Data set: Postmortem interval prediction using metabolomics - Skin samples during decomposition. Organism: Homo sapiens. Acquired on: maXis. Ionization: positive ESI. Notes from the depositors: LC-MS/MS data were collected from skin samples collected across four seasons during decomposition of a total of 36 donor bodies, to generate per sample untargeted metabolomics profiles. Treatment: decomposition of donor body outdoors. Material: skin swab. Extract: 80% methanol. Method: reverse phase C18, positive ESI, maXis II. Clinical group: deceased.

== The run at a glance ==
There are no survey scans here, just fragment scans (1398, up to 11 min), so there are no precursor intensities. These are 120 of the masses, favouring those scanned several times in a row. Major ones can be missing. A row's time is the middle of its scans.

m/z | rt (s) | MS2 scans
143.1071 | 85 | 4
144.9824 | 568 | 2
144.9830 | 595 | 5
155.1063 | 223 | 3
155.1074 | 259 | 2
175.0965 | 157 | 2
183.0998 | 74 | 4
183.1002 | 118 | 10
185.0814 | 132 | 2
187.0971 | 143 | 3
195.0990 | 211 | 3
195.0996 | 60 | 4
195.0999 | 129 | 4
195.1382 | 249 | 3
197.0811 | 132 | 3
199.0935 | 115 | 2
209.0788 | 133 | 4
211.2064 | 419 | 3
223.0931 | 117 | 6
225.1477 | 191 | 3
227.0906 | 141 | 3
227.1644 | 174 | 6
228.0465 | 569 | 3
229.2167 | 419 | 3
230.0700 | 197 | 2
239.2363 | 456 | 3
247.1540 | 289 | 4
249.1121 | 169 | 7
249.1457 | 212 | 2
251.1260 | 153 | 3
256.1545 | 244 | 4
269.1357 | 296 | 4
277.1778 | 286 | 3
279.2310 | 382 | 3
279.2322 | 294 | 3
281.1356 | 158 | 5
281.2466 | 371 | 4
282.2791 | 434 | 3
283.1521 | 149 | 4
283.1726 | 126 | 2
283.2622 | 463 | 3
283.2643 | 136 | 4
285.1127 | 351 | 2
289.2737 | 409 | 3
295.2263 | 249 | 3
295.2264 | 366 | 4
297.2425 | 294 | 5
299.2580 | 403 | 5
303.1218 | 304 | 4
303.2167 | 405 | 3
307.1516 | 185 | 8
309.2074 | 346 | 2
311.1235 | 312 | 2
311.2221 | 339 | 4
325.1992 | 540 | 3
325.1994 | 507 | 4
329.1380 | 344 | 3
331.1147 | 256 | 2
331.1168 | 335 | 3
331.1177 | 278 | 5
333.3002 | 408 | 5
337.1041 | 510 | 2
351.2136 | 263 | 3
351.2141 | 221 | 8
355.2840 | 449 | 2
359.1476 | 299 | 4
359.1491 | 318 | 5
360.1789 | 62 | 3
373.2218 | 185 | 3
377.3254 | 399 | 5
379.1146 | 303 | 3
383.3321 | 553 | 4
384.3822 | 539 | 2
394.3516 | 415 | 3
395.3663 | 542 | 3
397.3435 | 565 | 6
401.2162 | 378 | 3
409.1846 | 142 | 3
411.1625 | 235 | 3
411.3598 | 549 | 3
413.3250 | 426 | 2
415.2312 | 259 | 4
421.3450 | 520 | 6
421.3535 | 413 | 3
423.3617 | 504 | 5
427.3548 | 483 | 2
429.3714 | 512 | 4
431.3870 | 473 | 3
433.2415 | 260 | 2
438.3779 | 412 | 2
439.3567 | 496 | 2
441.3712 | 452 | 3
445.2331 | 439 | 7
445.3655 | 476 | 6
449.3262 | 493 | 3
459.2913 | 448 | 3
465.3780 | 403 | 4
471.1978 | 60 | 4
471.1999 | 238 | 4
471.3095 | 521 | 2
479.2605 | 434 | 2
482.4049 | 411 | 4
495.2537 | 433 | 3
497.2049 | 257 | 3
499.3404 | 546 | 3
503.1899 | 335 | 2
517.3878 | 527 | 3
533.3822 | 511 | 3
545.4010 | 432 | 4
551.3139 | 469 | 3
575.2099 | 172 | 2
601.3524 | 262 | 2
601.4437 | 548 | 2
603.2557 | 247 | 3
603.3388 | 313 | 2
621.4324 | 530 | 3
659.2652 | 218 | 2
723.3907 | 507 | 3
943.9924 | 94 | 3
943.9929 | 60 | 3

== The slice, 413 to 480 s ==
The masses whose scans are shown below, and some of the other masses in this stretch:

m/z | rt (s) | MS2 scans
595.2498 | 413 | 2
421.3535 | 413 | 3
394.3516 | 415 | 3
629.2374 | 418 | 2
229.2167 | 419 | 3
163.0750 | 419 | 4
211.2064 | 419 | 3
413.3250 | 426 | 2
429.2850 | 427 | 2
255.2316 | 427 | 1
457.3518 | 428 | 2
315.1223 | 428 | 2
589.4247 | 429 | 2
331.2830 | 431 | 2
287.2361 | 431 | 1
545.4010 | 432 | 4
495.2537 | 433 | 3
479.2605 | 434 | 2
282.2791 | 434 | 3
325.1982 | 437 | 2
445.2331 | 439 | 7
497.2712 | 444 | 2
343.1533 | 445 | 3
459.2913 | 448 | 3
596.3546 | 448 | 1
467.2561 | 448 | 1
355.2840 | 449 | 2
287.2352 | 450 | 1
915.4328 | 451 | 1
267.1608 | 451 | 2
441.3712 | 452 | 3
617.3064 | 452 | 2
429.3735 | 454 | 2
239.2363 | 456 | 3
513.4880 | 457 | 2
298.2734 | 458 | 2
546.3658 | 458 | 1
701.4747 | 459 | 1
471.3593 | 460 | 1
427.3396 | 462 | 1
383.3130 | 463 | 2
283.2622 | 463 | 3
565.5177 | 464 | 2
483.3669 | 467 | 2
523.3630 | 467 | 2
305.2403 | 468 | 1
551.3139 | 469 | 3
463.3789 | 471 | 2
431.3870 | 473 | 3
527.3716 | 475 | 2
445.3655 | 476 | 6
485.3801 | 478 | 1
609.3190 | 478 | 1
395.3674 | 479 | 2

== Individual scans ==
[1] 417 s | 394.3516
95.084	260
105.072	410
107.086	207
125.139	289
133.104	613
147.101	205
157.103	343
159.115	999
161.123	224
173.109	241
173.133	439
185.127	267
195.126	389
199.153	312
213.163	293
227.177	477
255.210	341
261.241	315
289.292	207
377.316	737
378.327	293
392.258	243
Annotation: The ion is C21H48NO5+. This scan alone may not settle the call. Much of the strong signal is not assigned to this ion.

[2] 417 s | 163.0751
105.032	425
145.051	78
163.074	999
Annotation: The ion is C10H11O2+. This scan alone may not settle the call.
Fragment ions:
- 163.074 = C10H11O2+ precursor
- 105.032 = C7H5O+ (loss of C3H6O)
Candidates, with the chance of each:
- 16% Allyl benzoate, C=CCOC(=O)c1ccccc1 as [M+H]+
- 14% Benzoylacetone, CC(=O)CC(=O)c1ccccc1 as [M+H]+
- 4% 3-hydroxypropyl benzoate, O=C(OCCCO)c1ccccc1 as [M+H-H2O]+
- 66% none of these

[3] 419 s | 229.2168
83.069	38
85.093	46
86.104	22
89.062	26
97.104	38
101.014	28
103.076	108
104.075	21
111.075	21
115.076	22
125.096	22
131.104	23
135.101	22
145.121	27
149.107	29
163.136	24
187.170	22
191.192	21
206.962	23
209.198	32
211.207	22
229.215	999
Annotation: Best ion formula, uncertain: C14H29O2+.

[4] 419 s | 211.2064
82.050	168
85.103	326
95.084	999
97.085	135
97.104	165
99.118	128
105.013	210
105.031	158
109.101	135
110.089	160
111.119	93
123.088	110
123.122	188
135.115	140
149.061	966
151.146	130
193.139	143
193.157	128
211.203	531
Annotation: Low-mass fragments fit 99.118 C7H15+, 85.103 C6H13+. Formula: undetermined. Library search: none.

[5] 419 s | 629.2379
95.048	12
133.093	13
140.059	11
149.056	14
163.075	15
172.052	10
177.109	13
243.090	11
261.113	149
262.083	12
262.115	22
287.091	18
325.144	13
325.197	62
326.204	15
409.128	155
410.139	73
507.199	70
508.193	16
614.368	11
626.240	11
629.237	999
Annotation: Best ion formula, uncertain: C36H37O10+. This ion alone may not settle the call.
Fragment ions:
- 629.237 = C36H37O10+ precursor
- 507.199 = C29H31O8+ (loss of C7H6O2)
- 409.128 = C23H21O7+
- 325.197 = C25H25+
- 325.144 = C20H21O4+
- 287.091 = C16H15O5+
- 261.113 = C15H17O4+
- 163.075 = C10H11O2+
- 95.048 = C6H7O+

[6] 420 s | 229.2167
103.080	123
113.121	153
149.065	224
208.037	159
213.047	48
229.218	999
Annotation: Best ion formula, uncertain: C14H29O2+. This scan alone may not settle the call.

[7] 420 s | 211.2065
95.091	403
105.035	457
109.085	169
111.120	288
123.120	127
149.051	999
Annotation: Best ion formula, uncertain: C14H27O+. This scan alone may not settle the call. Much of the strong signal is not assigned to this ion.

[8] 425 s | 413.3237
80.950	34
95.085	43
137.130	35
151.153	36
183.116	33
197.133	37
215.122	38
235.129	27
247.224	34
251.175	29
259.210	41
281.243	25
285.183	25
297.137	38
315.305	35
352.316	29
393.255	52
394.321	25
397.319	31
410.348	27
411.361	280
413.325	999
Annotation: Best ion formula, uncertain: C24H45O5+. This scan alone may not settle the call.

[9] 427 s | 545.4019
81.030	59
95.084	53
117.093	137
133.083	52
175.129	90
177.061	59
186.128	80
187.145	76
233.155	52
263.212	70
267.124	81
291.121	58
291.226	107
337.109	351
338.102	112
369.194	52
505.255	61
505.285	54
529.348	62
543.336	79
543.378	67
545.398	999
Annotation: Best ion formula, uncertain: C28H58NaO8+. This ion alone may not settle the call.

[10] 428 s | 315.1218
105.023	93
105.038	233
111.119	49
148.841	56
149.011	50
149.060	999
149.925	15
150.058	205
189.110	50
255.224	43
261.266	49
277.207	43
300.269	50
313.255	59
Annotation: Tentatively Diethylene glycol dibenzoate, O=C(OCCOCCOC(=O)c1ccccc1)c1ccccc1 (C18H18O5, [M+H]+). This scan alone may not settle the call.
Fragment ions:
- 149.060 = C9H9O2+ (loss of C9H10O3)
Candidates for C18H18O5 [M+H]+, with the chance of each:
- 62% Diethylene glycol dibenzoate, O=C(OCCOCCOC(=O)c1ccccc1)c1ccccc1
- 38% none of these

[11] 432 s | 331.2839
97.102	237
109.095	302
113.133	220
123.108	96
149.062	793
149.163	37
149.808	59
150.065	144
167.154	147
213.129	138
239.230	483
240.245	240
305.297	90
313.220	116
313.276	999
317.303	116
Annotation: Best ion formula, uncertain: C19H39O4+. Much of the strong signal is not assigned to this ion.

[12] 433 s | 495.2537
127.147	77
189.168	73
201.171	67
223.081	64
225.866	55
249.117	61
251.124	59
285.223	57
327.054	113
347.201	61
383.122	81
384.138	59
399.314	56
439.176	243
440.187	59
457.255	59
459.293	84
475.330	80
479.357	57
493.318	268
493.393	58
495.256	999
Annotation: Low-mass fragments fit 127.147 C9H19+. Formula: undetermined. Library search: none.

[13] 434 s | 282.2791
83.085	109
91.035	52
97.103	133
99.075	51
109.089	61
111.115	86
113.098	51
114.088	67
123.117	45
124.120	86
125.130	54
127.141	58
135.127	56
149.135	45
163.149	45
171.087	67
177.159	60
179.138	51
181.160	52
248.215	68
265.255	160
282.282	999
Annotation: Best ion formula, uncertain: C18H36NO+.

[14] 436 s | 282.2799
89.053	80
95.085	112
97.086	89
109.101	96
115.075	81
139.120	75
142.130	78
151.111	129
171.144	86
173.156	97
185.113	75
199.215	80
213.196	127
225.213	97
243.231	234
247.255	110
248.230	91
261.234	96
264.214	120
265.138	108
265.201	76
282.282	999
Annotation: The ion is C18H36NO+. This scan alone may not settle the call.

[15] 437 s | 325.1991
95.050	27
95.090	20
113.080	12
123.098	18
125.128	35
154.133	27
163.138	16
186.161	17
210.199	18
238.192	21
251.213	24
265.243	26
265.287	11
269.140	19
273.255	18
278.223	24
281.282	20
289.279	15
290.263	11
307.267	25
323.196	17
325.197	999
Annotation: The ion is C16H30NaO5+. This ion alone may not settle the call.

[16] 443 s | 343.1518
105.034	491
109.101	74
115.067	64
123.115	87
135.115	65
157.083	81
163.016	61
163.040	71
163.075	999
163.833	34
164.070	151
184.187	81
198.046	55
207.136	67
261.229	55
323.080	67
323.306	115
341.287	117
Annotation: Tentatively Di(propylene glycol) dibenzoate, CC(COCC(C)OC(=O)c1ccccc1)OC(=O)c1ccccc1 (C20H22O5, [M+H]+). This scan alone may not settle the call.
Fragment ions:
- 207.136 = C13H19O2+ (loss of C7H4O3)
- 163.075 = C10H11O2+ (loss of C10H12O3)
- 163.040 = C9H7O3+ (loss of C11H16O2)
- 135.115 = C10H15+
- 109.101 = C8H13+
- 105.034 = C7H5O+
Candidates for C20H22O5 [M+H]+, with the chance of each:
- 58% Di(propylene glycol) dibenzoate, CC(COCC(C)OC(=O)c1ccccc1)OC(=O)c1ccccc1
- 5% 2-(2-benzoyloxypropoxy)propyl benzoate, CC(COC(=O)c1ccccc1)OCC(C)OC(=O)c1ccccc1
- 5% 3-(3-benzoyloxypropoxy)propyl benzoate, O=C(OCCCOCCCOC(=O)c1ccccc1)c1ccccc1
- 32% none of these

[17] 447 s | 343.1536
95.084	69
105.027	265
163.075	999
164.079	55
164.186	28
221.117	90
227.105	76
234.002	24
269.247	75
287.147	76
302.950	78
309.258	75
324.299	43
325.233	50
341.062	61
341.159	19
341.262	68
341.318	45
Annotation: Likely Di(propylene glycol) dibenzoate, CC(COCC(C)OC(=O)c1ccccc1)OC(=O)c1ccccc1 (C20H22O5, [M+H]+).
Fragment ions:
- 227.105 = C15H15O2+ (loss of C5H8O3)
- 221.117 = C13H17O3+ from *C(C)COCC(C)OC(=O)c1ccccc1
- 163.075 = C10H11O2+ from *CC(C)OC(=O)c1ccccc1
Candidates for C20H22O5 [M+H]+, with the chance of each:
- 81% Di(propylene glycol) dibenzoate, CC(COCC(C)OC(=O)c1ccccc1)OC(=O)c1ccccc1
- 19% none of these

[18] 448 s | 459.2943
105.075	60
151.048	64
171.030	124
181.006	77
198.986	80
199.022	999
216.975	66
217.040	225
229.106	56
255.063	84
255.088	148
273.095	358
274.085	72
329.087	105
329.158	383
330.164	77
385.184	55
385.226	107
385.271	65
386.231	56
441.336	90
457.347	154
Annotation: Best ion formula, uncertain: C24H43O8+.
Fragment ions:
- 385.226 = C20H33O7+ (loss of C4H10O)
- 329.158 = C16H25O7+ (loss of C8H18O)
- 273.095 = C12H17O7+ (loss of C12H26O)
- 229.106 = C11H17O5+
- 199.022 = C8H7O6+
- 171.030 = C7H7O5+
Candidates for C24H42O8 [M+H]+, with the chance of each:
- 14% tetratert-butyl butane-1,2,3,4-tetracarboxylate, CC(C)(C)OC(=O)CC(C(=O)OC(C)(C)C)C(CC(=O)OC(C)(C)C)C(=O)OC(C)(C)C
- 7% tetrakis(2-methylpropyl) butane-1,2,3,4-tetracarboxylate, CC(C)COC(=O)CC(C(=O)OCC(C)C)C(CC(=O)OCC(C)C)C(=O)OCC(C)C
- 7% tetratert-butyl butane-1,1,4,4-tetracarboxylate, CC(C)(C)OC(=O)C(CCC(C(=O)OC(C)(C)C)C(=O)OC(C)(C)C)C(=O)OC(C)(C)C
- 3% tetrabutyl butane-1,2,2,4-tetracarboxylate, CCCCOC(=O)CCC(CC(=O)OCCCC)(C(=O)OCCCC)C(=O)OCCCC
- 69% none of these

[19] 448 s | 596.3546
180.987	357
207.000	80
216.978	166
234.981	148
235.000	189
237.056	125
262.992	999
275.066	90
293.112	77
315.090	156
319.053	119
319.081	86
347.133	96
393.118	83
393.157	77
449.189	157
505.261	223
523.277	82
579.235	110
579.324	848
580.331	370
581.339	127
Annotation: Best ion formula, uncertain: C28H55NO10P+.

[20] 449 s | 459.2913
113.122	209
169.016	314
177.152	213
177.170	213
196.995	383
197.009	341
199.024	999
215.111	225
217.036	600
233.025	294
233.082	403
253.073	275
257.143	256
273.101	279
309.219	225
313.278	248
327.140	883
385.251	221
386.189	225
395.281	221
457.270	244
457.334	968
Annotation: Best ion formula, uncertain: C24H43O8+. This scan alone may not settle the call. Much of the strong signal is not assigned to this ion.

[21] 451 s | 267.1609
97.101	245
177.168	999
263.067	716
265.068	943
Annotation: Best ion formula, uncertain: C15H23O4+. This scan alone may not settle the call.

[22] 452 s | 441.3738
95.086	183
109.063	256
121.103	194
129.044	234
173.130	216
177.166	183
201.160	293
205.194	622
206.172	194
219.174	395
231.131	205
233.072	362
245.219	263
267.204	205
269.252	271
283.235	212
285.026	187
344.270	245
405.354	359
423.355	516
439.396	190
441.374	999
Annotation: Best ion formula, uncertain: C30H49O2+. Much of the strong signal is not assigned to this ion.

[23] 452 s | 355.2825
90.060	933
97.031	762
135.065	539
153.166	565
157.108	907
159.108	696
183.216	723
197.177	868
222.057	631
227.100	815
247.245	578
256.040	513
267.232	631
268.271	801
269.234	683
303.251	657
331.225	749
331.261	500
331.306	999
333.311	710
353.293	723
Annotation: Best ion formula, uncertain: C21H39O4+. This scan alone may not settle the call. Much of the strong signal is not assigned to this ion.

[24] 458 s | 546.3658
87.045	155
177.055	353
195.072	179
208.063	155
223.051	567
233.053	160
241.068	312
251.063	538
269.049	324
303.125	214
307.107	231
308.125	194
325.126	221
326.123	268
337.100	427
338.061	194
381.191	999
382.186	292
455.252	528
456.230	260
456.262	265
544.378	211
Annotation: Best ion formula, uncertain: C28H52NO9+. This ion alone may not settle the call. Much of the strong signal is not assigned to this ion.

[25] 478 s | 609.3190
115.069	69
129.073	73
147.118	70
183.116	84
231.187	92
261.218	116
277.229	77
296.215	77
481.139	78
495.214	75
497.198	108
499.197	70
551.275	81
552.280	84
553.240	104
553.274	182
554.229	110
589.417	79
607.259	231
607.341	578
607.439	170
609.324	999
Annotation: Low-mass fragments fit 147.118 C11H15+. Formula: undetermined. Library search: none.

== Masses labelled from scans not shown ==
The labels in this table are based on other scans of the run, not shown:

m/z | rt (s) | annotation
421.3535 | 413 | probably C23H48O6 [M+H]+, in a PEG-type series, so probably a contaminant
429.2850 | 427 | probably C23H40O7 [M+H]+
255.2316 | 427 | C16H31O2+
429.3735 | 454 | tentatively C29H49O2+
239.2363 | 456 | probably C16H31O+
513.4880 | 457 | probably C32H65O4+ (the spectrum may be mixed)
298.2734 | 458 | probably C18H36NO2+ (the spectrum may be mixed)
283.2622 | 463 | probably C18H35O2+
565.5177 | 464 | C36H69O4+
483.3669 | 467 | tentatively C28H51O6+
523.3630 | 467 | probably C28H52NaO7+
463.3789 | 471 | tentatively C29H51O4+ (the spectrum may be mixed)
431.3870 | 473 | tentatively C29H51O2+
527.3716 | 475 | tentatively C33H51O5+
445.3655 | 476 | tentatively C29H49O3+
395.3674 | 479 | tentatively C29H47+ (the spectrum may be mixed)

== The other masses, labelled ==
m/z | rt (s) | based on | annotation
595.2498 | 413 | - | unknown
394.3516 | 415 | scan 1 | probably C21H48NO5+ (the spectrum may be mixed), in a PEG-type series, so probably a contaminant
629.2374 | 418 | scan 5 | tentatively C36H37O10+
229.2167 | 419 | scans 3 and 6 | tentatively C14H29O2+
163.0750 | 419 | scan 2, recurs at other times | probably C10H11O2+ (perhaps background, or a peak's tail)
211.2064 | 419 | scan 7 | tentatively C14H27O+ (the spectrum may be mixed)
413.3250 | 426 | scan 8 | tentatively C24H45O5+, in a PEG-type series, so probably a contaminant
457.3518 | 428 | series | probably a PEG-type polymer or detergent, in a series 44.026 Da apart in neutral mass
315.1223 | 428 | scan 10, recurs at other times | tentatively Diethylene glycol dibenzoate, C18H18O5 [M+H]+, usually a lab contaminant (perhaps background, or a peak's tail)
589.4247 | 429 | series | probably a PEG-type polymer or detergent, in a series 44.026 Da apart in neutral mass
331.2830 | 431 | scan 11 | tentatively C19H39O4+ (the spectrum may be mixed)
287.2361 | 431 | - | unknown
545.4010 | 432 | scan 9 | tentatively C28H58NaO8+, in a PEG-type series, so probably a contaminant
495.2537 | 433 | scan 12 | unknown
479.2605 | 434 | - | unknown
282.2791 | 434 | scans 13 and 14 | tentatively C18H36NO+
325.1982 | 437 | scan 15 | probably C16H30NaO5+
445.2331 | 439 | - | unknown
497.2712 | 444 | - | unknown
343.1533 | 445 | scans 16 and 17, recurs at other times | likely Di(propylene glycol) dibenzoate, C20H22O5 [M+H]+, usually a lab contaminant (perhaps background, or a peak's tail)
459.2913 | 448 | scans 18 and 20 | tentatively C24H43O8+
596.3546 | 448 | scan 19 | tentatively C28H55NO10P+
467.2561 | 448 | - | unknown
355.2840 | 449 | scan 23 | tentatively C21H39O4+ (the spectrum may be mixed)
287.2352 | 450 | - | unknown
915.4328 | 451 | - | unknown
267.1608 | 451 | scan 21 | tentatively C15H23O4+
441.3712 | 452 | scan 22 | tentatively C30H49O2+ (the spectrum may be mixed)
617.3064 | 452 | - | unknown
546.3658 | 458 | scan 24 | tentatively C28H52NO9+ (the spectrum may be mixed)
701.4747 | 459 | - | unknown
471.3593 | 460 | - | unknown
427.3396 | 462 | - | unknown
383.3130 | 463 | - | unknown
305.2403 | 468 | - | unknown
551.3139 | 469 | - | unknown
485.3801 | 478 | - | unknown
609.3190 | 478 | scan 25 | unknown